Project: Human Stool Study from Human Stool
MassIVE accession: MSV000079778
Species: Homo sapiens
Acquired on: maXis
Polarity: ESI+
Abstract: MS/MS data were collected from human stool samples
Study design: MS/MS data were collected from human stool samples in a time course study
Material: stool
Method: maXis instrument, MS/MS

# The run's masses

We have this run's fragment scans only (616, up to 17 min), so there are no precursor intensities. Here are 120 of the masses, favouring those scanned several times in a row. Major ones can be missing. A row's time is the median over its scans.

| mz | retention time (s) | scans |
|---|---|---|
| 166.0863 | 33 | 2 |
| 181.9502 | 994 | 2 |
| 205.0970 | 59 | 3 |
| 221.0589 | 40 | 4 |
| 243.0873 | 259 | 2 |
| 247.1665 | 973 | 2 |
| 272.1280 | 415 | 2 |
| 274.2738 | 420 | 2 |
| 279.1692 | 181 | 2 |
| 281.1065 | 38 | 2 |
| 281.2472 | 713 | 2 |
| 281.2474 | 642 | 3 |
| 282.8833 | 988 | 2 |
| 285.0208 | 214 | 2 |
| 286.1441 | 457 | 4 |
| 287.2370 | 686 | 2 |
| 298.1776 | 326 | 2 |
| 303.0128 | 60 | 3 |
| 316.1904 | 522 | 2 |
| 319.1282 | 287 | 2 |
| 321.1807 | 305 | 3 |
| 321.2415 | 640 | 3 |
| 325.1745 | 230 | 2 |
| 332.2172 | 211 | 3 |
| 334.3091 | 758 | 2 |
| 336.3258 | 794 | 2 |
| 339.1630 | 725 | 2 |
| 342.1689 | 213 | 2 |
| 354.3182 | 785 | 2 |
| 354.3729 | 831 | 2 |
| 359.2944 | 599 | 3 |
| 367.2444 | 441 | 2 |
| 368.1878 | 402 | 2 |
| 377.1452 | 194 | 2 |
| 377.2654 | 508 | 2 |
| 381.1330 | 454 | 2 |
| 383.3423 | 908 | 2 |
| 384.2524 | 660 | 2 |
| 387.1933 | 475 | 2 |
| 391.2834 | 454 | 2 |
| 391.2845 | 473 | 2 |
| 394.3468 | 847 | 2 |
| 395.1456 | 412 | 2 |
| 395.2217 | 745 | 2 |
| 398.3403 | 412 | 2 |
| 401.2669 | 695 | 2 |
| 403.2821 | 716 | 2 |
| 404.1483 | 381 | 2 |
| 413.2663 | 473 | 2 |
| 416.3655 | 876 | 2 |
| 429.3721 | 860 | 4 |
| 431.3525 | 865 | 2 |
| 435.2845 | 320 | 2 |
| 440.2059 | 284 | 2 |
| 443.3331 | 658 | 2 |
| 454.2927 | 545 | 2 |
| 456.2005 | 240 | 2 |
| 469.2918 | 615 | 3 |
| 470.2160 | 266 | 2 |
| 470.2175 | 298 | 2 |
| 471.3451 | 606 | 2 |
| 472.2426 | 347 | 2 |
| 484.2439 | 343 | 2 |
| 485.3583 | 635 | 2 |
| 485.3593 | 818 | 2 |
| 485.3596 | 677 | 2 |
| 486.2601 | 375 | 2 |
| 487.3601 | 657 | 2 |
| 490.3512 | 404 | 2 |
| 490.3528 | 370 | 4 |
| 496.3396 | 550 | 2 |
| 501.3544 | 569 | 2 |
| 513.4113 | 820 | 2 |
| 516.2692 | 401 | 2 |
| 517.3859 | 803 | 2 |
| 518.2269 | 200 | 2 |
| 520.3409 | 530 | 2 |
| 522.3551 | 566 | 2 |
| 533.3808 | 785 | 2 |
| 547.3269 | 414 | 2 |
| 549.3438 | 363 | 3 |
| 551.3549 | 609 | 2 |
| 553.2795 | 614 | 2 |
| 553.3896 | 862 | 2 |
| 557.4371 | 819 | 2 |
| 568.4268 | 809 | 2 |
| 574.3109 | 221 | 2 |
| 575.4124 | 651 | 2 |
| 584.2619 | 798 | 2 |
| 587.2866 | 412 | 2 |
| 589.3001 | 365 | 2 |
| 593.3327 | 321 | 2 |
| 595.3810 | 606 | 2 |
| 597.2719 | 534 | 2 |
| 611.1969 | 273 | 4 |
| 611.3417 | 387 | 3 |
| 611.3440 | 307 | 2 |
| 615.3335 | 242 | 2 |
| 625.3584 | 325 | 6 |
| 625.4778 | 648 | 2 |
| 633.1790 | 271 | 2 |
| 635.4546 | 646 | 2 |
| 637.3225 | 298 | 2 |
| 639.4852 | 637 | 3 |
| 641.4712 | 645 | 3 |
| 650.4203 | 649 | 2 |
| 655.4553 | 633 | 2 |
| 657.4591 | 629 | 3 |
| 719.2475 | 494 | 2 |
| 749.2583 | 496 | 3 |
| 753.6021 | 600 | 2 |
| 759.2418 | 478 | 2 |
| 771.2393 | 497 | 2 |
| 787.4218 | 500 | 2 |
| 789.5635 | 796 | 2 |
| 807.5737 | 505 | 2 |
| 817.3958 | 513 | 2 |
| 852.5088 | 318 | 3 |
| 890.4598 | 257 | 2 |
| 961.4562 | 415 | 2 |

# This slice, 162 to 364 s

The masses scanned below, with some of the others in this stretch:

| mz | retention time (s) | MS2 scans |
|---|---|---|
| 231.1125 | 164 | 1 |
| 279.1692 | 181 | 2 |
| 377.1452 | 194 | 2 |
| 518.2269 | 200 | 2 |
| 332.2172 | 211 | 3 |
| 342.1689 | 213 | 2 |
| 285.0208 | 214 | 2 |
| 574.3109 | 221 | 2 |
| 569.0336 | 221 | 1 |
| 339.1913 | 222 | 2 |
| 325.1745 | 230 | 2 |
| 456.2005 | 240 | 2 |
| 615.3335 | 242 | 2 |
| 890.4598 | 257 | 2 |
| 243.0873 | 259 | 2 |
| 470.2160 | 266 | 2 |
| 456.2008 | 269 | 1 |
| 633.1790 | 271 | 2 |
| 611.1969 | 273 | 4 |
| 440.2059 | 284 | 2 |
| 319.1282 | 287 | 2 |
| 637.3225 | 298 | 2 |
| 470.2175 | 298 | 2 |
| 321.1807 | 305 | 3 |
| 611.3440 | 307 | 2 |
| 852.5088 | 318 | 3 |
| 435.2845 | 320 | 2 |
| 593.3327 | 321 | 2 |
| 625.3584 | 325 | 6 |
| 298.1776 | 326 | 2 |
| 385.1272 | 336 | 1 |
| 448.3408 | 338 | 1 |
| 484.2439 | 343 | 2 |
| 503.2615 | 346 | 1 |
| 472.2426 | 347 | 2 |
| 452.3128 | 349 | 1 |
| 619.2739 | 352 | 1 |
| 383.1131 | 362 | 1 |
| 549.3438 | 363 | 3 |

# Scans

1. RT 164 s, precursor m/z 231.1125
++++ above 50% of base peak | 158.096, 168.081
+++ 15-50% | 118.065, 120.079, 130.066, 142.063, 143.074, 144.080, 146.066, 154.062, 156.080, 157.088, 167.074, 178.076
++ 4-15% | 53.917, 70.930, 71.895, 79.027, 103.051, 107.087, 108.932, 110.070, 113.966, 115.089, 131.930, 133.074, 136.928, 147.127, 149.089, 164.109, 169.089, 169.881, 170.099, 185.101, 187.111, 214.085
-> Ion formula C13H15N2O2+; adduct and structure open.
Possible structures for C13H14N2O2 [M+H]+ (probability):
  Tetrahydroharman-3-carboxylic acid, CC1NC(C(=O)O)Cc2c1[nH]c1ccccc21 (0.15)
  CC1(C(=O)O)NCCc2c1[nH]c1ccccc21 (0.03)
  none of these (0.82)

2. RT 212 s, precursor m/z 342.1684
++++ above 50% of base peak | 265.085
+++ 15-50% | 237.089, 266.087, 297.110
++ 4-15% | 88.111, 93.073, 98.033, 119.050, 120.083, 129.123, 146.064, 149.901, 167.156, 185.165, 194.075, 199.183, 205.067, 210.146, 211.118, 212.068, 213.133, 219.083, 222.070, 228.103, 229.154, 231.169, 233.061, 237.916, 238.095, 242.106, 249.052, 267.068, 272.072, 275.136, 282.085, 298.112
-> Fragment formulas: 297.110 C18H17O4+, 265.085 C17H13O3+, 237.089 C16H13O2+. Ion formula C20H24NO4+; adduct and structure open.

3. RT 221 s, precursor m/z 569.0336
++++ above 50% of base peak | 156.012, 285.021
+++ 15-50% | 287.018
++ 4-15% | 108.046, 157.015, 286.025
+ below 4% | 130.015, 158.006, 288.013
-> Ion formula C20H19Cl2N8O4S2+; adduct and structure open. Likely class: Benzene and substituted derivatives.

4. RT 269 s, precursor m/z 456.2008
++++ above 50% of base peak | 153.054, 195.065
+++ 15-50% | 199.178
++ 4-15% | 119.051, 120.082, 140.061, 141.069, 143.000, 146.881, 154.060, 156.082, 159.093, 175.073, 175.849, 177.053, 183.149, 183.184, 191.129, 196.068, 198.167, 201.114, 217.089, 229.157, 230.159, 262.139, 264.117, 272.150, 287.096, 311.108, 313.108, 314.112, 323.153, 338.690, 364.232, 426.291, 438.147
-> No confident match or formula.

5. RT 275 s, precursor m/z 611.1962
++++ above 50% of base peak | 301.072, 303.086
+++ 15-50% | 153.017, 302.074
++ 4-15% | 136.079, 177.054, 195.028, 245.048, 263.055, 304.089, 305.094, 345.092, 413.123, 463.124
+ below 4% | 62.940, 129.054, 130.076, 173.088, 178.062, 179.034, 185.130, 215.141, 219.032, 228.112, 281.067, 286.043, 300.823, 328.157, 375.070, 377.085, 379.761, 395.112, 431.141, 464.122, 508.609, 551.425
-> Level 3: C28H34O15 | [M+H]+ | Hesperidin or isomer | COc1ccc(C2CC(=O)c3c(O)cc(OC4OC(COC5OC(C)C(O)C(O)C5O)C(O)C(O)C4O)cc3O2)cc1O The isomer Neohesperidin (COc1ccc(C2CC(=O)c3c(O)cc(OC4OC(CO)C(O)C(O)C4OC4OC(C)C(O)C(O)C4O)cc3O2)cc1O) fits about as well.

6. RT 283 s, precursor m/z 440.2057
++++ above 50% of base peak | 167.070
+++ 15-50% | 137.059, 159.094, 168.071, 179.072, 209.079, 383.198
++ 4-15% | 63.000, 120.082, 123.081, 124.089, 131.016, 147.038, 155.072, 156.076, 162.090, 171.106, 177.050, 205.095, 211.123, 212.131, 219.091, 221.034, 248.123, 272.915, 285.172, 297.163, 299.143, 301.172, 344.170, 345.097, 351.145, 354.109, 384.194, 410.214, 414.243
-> Tentative composition C25H30NO6+.

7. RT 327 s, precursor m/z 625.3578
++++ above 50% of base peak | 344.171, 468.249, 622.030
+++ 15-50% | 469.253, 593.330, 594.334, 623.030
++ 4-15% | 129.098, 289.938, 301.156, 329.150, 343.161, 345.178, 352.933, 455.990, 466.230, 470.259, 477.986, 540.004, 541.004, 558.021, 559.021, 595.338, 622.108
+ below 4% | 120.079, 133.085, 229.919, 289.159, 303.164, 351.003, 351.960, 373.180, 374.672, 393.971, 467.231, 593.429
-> Ion C34H49N4O7+, likely [M+H]+ of C34H48N4O7; structure open. Likely class: Tetrapyrroles and derivatives.

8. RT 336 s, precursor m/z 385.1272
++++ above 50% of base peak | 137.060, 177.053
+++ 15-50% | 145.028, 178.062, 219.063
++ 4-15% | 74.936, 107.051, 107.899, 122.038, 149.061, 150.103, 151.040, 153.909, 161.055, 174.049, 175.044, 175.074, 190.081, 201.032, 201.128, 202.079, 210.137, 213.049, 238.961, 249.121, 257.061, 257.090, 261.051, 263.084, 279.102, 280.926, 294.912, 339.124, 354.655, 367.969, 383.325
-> Assigned product ions: 219.063 C12H11O4+, 177.053 C10H9O3+, 145.028 C9H5O2+, 137.060 C8H9O2+. Ion C21H21O7+, likely [M+H]+ of C21H20O7; structure open.
Possible structures for C21H20O7 [M+H]+ (probability):
  COc1cc(C=CC(=O)CC(=O)C=Cc2ccc(OO)c(OC)c2)ccc1O (0.21)
  COc1cc(C=CC(=O)CC(=O)C=Cc2ccc(O)c(OCO)c2)ccc1O (0.13)
  COc1cc(C=CC(=O)CC(=O)C=Cc2cc(O)c(O)c(OC)c2)ccc1O (0.11)
  Calebin A, COc1cc(C=CC(=O)COC(=O)C=Cc2ccc(O)c(OC)c2)ccc1O (0.09)
  COc1cc(C=CC(=O)CC(=O)C2OC2c2ccc(O)c(OC)c2)ccc1O (0.07)
  none of these (0.39)

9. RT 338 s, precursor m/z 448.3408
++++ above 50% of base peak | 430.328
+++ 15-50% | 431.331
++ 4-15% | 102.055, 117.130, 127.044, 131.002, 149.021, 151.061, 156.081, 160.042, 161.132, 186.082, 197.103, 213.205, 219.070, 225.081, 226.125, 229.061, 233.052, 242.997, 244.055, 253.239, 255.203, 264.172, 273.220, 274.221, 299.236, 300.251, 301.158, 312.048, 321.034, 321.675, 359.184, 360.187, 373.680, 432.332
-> Tentative composition C27H46NO4+.

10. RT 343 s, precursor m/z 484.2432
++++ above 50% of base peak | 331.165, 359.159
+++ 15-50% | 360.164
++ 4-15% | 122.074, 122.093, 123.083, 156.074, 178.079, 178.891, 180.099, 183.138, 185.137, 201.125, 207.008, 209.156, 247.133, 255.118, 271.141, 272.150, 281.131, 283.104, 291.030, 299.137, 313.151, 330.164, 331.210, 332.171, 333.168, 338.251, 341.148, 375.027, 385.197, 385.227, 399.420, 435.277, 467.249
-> Ion formula C26H34N3O6+; adduct and structure open. Likely class: Tetrapyrroles and derivatives. This scan alone may not settle the call.

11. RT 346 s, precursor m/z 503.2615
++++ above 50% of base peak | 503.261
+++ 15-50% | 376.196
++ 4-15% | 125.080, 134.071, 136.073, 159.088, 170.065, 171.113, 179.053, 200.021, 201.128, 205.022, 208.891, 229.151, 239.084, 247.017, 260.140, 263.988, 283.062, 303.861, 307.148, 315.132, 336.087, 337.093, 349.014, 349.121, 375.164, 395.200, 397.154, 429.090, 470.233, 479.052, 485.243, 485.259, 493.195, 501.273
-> Tentative composition C26H40NaO8+. This ion alone may not settle the call.

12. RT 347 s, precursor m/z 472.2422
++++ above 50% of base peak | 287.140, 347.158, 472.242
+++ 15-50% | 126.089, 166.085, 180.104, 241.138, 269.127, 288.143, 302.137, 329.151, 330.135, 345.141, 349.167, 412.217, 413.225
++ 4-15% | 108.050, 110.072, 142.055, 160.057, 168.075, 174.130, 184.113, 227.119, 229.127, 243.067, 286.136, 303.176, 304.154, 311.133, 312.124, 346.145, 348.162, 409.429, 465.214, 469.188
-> Peaks explained: 412.217 C24H30NO5+, 347.158 C18H23N2O5+, 330.135 C18H20NO5+, 287.140 C16H19N2O3+, 269.127 C16H17N2O2+, 166.085 C9H12NO2+. Ion C25H34N3O6+, likely [M+H]+ of C25H33N3O6; structure open.

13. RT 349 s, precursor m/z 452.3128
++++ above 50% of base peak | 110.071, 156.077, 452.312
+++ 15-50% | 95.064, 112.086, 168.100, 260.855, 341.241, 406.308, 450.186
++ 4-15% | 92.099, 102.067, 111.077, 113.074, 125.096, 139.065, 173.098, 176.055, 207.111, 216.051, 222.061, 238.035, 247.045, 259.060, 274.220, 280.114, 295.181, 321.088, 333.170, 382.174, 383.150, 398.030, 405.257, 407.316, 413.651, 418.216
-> Ion formula C24H42N3O5+; adduct and structure open. This scan alone may not settle the call.

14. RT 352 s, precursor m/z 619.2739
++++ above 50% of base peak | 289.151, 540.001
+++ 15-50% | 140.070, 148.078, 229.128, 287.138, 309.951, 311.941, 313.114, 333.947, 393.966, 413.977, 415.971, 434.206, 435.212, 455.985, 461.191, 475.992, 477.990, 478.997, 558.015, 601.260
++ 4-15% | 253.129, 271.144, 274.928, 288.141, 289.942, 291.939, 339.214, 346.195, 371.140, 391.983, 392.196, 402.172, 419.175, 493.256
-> Ion formula C33H39N4O8+; adduct and structure open. This scan alone may not settle the call. Some main peaks are unassigned, so the spectrum may be mixed.

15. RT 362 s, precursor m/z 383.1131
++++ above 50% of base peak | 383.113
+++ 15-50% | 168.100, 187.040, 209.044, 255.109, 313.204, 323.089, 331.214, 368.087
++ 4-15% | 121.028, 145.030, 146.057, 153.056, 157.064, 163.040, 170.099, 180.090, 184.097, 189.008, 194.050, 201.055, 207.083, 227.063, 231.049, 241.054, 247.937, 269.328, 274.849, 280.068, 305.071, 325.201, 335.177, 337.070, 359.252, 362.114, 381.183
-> Ion formula C21H19O7+; adduct and structure open. This scan alone may not settle the call.

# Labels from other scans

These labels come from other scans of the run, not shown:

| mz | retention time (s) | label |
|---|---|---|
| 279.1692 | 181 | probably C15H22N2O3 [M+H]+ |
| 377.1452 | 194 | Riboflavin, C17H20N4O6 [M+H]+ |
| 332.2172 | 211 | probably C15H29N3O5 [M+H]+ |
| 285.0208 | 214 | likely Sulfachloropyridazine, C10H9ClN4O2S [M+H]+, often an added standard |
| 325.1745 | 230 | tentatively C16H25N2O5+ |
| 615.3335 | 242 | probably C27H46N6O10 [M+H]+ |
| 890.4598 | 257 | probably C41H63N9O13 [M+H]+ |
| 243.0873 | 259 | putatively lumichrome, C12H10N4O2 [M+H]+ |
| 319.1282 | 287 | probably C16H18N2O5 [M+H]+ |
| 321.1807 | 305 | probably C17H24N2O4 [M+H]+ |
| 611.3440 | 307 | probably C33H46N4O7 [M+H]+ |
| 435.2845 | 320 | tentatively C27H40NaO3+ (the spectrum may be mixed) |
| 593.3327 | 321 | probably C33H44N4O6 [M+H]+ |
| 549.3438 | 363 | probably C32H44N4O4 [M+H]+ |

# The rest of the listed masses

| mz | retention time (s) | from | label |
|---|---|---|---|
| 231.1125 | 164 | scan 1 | C13H15N2O2+ |
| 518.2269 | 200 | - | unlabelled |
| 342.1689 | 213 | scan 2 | C20H24NO4+ |
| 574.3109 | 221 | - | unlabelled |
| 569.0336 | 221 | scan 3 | C20H19Cl2N8O4S2+ |
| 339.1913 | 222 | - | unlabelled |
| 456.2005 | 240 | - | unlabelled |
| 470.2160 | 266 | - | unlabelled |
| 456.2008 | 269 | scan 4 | unlabelled |
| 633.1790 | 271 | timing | probably [M+Na]+ of the molecule that gives 611.1969 (tentatively Hesperidin or an isomer) |
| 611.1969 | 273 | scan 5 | tentatively Hesperidin or an isomer, C28H34O15 [M+H]+ |
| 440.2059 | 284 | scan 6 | tentatively C25H30NO6+ |
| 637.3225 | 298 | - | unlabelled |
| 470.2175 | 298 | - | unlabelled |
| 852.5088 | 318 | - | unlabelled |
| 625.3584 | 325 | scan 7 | probably C34H48N4O7 [M+H]+ |
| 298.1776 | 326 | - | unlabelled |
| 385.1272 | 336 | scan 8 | probably C21H20O7 [M+H]+ |
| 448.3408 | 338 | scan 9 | tentatively C27H46NO4+ |
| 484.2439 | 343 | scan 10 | probably C26H34N3O6+ |
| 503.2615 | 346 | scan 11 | tentatively C26H40NaO8+ |
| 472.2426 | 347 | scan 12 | probably C25H33N3O6 [M+H]+ |
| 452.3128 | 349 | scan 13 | probably C24H42N3O5+ |
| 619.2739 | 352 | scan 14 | probably C33H39N4O8+ (the spectrum may be mixed) |
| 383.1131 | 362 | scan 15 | probably C21H19O7+ |

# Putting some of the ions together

- At 273 s, 2 masses probably come from one molecule, tentatively Hesperidin or an isomer (C28H34O15): 611.1969 [M+H]+ and 633.1790 [M+Na]+.